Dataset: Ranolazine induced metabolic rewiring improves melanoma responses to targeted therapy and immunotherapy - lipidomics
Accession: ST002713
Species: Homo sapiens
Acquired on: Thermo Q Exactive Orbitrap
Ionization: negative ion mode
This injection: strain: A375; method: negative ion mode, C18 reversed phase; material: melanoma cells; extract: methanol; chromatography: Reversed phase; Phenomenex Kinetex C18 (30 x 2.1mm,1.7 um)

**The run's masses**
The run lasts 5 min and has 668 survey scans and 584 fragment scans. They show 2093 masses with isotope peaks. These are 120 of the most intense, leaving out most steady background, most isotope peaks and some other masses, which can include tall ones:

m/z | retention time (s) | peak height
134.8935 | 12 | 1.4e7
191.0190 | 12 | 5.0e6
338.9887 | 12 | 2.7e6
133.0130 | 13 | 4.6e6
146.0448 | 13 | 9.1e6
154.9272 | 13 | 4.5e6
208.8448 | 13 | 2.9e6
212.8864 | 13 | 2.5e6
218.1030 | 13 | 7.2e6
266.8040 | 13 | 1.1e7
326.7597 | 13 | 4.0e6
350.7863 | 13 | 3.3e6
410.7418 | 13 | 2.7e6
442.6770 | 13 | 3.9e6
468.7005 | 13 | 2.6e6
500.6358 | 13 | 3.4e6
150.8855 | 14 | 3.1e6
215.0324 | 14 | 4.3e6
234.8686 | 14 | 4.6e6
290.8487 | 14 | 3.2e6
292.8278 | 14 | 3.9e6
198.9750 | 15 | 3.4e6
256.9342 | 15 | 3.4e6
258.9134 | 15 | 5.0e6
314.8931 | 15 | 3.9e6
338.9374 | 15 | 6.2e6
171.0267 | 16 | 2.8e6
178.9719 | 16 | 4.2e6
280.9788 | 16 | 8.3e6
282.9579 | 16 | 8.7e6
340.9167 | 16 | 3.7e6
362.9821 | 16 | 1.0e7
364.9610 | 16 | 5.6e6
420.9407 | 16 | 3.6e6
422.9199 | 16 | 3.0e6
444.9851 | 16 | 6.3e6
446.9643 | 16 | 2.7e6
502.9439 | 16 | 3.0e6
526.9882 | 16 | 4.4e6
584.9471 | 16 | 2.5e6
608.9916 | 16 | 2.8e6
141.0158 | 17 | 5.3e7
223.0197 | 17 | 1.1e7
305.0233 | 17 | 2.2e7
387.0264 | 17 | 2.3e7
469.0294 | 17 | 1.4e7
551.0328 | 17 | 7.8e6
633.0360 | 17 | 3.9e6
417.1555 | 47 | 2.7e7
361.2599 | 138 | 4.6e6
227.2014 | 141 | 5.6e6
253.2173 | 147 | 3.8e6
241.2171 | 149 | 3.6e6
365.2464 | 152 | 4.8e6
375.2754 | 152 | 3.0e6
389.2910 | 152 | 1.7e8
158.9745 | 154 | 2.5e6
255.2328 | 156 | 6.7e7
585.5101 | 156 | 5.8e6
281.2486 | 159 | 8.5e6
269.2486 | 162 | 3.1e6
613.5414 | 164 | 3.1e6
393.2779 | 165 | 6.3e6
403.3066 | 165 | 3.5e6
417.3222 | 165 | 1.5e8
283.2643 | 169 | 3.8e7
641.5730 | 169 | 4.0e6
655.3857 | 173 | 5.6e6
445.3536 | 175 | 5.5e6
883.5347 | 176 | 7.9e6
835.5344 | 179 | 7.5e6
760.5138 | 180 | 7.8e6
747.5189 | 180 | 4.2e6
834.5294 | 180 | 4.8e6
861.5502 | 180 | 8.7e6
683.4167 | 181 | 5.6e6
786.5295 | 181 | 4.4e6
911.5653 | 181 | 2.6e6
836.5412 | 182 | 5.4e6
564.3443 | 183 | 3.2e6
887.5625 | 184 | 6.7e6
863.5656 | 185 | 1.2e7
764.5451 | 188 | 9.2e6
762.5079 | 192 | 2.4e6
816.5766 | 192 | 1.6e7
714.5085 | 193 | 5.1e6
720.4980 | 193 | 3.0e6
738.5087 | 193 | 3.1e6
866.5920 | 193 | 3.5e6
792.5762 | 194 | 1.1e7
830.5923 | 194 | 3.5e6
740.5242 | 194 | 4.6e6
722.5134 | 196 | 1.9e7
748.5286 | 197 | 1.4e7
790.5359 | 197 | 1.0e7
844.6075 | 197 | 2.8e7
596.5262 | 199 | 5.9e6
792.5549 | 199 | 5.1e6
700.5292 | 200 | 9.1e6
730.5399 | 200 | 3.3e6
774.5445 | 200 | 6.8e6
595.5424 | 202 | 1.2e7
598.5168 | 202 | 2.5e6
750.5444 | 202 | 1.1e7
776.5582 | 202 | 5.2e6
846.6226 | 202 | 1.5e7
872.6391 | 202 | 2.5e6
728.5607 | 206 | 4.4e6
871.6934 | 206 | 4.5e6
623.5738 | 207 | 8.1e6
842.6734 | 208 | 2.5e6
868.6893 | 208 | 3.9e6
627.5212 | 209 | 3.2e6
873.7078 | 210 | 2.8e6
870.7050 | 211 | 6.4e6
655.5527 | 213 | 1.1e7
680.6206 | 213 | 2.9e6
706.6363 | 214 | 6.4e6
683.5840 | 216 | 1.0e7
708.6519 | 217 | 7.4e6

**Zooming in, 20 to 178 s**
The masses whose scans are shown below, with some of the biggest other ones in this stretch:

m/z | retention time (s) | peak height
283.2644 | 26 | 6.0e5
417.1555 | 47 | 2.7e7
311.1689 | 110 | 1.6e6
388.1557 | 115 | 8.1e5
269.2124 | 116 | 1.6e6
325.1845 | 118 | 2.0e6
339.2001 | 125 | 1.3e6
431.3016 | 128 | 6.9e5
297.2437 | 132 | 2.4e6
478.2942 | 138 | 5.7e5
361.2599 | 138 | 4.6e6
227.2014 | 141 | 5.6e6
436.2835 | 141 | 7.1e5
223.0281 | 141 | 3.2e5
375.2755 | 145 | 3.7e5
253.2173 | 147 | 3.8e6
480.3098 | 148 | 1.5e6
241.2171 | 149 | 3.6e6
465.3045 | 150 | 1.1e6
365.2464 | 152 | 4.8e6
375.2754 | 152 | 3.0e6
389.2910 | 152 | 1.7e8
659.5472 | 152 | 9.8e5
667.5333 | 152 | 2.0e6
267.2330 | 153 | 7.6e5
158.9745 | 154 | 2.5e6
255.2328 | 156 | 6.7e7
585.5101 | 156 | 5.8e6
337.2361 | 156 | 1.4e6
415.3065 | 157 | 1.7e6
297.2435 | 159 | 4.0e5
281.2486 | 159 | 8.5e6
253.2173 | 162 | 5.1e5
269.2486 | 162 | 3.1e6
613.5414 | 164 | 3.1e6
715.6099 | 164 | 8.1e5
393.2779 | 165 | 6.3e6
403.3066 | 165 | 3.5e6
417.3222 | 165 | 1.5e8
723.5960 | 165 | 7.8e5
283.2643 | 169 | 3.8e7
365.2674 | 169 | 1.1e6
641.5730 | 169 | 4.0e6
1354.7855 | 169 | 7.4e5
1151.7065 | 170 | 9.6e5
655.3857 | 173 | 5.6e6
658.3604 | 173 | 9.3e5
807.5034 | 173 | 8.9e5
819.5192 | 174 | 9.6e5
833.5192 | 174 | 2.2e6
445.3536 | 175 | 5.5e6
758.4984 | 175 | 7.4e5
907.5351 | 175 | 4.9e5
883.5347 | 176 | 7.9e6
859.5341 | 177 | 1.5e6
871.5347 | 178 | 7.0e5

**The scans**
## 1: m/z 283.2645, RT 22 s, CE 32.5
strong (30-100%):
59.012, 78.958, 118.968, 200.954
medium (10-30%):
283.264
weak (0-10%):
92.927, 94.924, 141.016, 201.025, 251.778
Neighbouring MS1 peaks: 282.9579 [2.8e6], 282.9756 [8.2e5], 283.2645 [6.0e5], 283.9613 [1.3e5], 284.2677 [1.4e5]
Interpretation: Likely formula C18H36O2 ([M-H]-, ion C18H35O2-). Some main peaks are unassigned, so the spectrum may be mixed. The spectrum may be mixed.

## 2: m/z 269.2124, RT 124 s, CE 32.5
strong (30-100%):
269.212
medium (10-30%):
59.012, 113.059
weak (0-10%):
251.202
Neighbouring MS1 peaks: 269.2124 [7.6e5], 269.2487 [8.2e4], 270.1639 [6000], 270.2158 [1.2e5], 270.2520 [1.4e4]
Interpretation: Likely formula C16H30O3 ([M-H]-, ion C16H29O3-).

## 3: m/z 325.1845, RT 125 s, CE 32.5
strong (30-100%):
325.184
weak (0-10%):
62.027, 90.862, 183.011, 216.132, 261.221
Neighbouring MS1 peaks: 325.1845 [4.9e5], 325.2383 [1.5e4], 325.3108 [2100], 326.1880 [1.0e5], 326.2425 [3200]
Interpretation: Likely formula C18H30O3S ([M-H]-, ion C18H29O3S-).

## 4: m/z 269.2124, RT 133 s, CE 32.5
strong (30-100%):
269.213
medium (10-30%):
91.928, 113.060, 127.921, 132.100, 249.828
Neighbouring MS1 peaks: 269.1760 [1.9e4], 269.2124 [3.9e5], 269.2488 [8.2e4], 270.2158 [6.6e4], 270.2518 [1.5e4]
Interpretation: Ion formula probably C16H29O3-.

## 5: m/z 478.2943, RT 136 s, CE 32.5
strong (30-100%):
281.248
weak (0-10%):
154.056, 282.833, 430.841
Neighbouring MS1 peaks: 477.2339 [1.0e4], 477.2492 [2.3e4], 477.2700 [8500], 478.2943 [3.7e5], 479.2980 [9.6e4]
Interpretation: Probably LPE 18:1, C23H46NO7P, as [M-H]-. (p = 0.82).
Fragment ions: 281.248 C18H33O2-

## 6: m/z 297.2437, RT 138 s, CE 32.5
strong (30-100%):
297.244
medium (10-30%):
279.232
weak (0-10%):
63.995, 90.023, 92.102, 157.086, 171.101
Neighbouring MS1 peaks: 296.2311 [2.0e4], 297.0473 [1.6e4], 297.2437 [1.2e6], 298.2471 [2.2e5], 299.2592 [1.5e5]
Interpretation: Likely formula C18H34O3 ([M-H]-, ion C18H33O3-).

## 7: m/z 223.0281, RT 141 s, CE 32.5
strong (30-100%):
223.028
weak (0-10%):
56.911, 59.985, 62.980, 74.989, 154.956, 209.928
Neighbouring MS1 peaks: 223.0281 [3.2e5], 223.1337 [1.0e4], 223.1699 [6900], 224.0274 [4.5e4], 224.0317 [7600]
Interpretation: Reads as inorganic or metal-containing ion. (p = 0.65)

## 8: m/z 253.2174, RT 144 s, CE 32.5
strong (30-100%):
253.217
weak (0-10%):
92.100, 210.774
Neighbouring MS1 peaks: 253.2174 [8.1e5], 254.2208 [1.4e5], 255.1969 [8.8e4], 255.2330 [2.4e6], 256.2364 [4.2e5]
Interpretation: Ion formula C16H29O2-; adduct and structure open. This scan alone may not settle the call.

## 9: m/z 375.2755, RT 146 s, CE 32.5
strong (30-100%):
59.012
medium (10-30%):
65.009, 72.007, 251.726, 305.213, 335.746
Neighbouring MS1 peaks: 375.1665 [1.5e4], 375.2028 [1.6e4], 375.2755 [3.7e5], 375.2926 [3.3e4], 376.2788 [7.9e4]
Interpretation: Ion formula probably C20H39O6-.

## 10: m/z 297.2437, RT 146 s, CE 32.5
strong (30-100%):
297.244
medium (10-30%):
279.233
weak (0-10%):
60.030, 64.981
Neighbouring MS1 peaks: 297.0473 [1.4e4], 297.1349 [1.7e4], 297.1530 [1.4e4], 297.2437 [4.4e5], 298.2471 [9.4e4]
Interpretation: Likely formula C18H34O3 ([M-H]-, ion C18H33O3-). (p = 0.86). Class: Fatty Acyls.
Structure candidates for C18H34O3 [M-H]-, most likely first: FA 18:1+1O, CCCCCCCCC1OC1CCCCCCCC(=O)O 0.27; 10-Oxooctadecanoic acid, CCCCCCCCC(=O)CCCCCCCCC(=O)O 0.09; 12-Oxooctadecanoic acid, CCCCCCC(=O)CCCCCCCCCCC(=O)O 0.08; 4-Oxooctadecanoic acid, CCCCCCCCCCCCCCC(=O)CCC(=O)O 0.04; none of these 0.52
Fragment ions: 279.233 C18H31O2- (H2O lost); 297.244 precursor

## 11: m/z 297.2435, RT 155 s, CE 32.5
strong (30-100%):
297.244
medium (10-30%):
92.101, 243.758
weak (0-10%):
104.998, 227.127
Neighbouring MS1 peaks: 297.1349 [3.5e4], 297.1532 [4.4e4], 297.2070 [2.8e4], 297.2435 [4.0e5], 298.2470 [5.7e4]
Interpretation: Ion formula C18H33O3-; adduct and structure open.

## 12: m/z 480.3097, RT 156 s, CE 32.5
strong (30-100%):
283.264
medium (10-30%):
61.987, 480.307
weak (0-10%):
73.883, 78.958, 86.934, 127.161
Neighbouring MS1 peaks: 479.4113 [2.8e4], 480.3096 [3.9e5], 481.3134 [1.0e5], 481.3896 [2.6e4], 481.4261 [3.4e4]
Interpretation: Ion formula probably C23H47NO7P-. (p = 0.81). Class: Glycerophospholipids.
Fragment ions: 283.264 C18H35O2-; 480.307 precursor

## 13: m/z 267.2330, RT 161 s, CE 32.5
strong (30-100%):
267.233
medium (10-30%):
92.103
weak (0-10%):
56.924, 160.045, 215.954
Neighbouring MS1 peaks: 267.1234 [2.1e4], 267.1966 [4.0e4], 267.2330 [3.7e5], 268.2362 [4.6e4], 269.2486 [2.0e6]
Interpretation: Ion formula probably C17H31O2-.

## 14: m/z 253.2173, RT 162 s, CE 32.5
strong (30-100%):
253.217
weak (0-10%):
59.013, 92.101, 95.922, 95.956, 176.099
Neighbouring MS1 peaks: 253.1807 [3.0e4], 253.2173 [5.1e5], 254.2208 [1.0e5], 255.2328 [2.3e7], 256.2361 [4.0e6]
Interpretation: Likely formula C16H30O2 ([M-H]-, ion C16H29O2-).

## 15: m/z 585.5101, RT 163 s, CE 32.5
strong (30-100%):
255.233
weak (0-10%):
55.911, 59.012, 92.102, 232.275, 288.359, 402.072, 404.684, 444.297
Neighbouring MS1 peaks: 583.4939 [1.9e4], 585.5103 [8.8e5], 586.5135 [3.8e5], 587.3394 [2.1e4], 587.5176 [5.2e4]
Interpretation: Ion formula probably C35H69O6-. (p = 0.88). Class: Glycerolipids.
Fragment ions: 255.233 C16H31O2-

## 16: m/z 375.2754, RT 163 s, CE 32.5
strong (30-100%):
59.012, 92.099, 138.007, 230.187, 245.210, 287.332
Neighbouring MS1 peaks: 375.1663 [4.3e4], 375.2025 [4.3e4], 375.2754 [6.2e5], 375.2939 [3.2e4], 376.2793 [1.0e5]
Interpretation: Ion formula probably C20H39O6-.

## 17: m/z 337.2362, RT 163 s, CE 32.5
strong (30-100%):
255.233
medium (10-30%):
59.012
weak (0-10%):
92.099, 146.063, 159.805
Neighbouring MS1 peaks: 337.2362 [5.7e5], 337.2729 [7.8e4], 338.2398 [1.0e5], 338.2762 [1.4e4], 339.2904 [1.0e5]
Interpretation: Ion formula probably C20H33O4-. (p = 0.72).
Fragment ions: 255.233 C16H31O2- (C4H2O2 lost)

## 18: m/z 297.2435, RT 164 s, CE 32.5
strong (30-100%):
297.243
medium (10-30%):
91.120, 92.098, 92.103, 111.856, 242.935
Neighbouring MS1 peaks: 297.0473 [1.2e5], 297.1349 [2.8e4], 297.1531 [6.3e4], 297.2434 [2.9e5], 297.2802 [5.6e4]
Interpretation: Ion formula C18H33O3-; adduct and structure open.

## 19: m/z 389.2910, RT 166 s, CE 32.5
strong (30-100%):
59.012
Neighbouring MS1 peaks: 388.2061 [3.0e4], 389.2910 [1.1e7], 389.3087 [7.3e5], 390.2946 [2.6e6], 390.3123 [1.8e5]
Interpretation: Elutes with scan 16, and the two masses fit one molecule, C19H38O4, as [M+HCOO]- there and [M+CH3COO]- here. So this ion is probably C21H41O6-.

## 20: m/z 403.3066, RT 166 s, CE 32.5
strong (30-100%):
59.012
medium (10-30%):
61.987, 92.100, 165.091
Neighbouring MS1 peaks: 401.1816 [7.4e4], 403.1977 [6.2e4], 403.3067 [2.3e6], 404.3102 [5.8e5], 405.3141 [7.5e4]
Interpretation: Ion formula probably C22H43O6-.

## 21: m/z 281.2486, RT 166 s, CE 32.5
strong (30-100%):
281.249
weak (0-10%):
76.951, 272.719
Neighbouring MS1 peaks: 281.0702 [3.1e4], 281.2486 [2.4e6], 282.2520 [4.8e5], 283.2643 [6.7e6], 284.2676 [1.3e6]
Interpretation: Ion formula probably C18H33O2-. This scan alone may not settle the call.

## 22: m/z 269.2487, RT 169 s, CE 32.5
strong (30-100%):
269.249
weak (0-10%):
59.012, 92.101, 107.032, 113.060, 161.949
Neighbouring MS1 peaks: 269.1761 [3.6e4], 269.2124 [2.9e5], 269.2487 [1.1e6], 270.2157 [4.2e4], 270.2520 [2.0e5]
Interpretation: Ion formula probably C17H33O2-.

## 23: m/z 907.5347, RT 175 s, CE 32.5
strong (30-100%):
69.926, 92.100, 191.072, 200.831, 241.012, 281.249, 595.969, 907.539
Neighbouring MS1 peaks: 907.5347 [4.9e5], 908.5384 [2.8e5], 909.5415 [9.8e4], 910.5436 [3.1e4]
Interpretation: Probably PI 40:7, C49H81O13P, as [M-H]-. (p = 0.81).
Fragment ions: 191.072 C11H11O3-; 241.012 C6H10O8P-; 281.249 C18H33O2-; 907.539 precursor

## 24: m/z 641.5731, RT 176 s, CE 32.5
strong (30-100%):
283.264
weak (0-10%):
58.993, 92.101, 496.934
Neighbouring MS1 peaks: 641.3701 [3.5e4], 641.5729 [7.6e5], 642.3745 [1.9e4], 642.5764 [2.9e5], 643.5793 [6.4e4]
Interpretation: Ion formula probably C39H77O6-.
Fragment ions: 283.264 C18H35O2-

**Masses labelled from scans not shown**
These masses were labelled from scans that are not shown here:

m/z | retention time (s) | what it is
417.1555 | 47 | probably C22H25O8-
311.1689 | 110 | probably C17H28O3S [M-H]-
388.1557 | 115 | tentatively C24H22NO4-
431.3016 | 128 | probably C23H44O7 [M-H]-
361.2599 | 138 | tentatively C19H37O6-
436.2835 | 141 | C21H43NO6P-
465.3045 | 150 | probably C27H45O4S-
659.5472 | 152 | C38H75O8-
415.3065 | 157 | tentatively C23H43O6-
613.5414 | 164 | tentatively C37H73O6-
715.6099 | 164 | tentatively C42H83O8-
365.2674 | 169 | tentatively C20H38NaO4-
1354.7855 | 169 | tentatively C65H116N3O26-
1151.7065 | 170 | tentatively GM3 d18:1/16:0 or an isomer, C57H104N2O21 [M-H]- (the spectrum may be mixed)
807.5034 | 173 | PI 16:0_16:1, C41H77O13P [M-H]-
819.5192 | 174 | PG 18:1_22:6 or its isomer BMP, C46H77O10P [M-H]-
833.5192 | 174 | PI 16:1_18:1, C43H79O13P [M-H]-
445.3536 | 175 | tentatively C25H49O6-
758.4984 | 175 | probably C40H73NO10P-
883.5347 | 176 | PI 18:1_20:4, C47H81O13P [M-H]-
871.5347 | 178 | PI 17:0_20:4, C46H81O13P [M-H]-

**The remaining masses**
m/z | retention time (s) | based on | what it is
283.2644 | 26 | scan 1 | probably C18H36O2 [M-H]- (the spectrum may be mixed)
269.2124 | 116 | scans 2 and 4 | probably C16H30O3 [M-H]-
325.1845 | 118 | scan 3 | probably C18H30O3S [M-H]-
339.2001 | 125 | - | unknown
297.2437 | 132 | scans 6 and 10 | probably C18H34O3 [M-H]-
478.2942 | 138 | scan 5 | likely LPE 18:1, C23H46NO7P [M-H]-
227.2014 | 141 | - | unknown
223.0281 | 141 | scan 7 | probably an inorganic or metal-containing ion
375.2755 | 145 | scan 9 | tentatively C20H39O6-
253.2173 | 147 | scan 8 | probably C16H29O2-
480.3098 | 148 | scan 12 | tentatively C23H47NO7P-
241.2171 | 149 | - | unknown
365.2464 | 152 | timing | probably [M+Cl]- of the molecule that gives 389.2910 (tentatively C19H38O4)
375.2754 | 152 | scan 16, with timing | probably [M+HCOO]- of the molecule that gives 389.2910 (tentatively C19H38O4)
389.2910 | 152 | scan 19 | tentatively C21H41O6-, which with 375.2754 and 365.2464 fits [M+CH3COO]- of C19H38O4
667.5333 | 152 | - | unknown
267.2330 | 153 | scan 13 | tentatively C17H31O2-
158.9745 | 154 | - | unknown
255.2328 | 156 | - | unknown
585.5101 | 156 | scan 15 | tentatively C35H69O6-
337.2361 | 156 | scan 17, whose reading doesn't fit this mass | unknown
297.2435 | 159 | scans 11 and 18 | probably C18H33O3-
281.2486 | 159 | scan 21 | tentatively C18H33O2-
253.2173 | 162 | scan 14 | probably C16H30O2 [M-H]-
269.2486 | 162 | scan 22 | tentatively C17H33O2-
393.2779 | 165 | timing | probably [M+Cl]- of the molecule that gives 403.3066 (tentatively C21H42O4)
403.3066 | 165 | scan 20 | tentatively C22H43O6-, which with 417.3222 and 393.2779 fits [M+HCOO]- of C21H42O4
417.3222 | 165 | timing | probably [M+CH3COO]- of the molecule that gives 403.3066 (tentatively C21H42O4)
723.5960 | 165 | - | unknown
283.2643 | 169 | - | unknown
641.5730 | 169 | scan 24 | tentatively C39H77O6-
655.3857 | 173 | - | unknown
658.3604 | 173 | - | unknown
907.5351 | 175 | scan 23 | likely PI 40:7, C49H81O13P [M-H]-
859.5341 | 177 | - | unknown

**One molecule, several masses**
- At 152 s, 3 masses probably come from one molecule, C19H38O4: 389.2910 [M+CH3COO]-, 375.2754 [M+HCOO]- and 365.2464 [M+Cl]-.
- At 165 s, 3 masses probably come from one molecule, C21H42O4: 403.3066 [M+HCOO]-, 417.3222 [M+CH3COO]- and 393.2779 [M+Cl]-.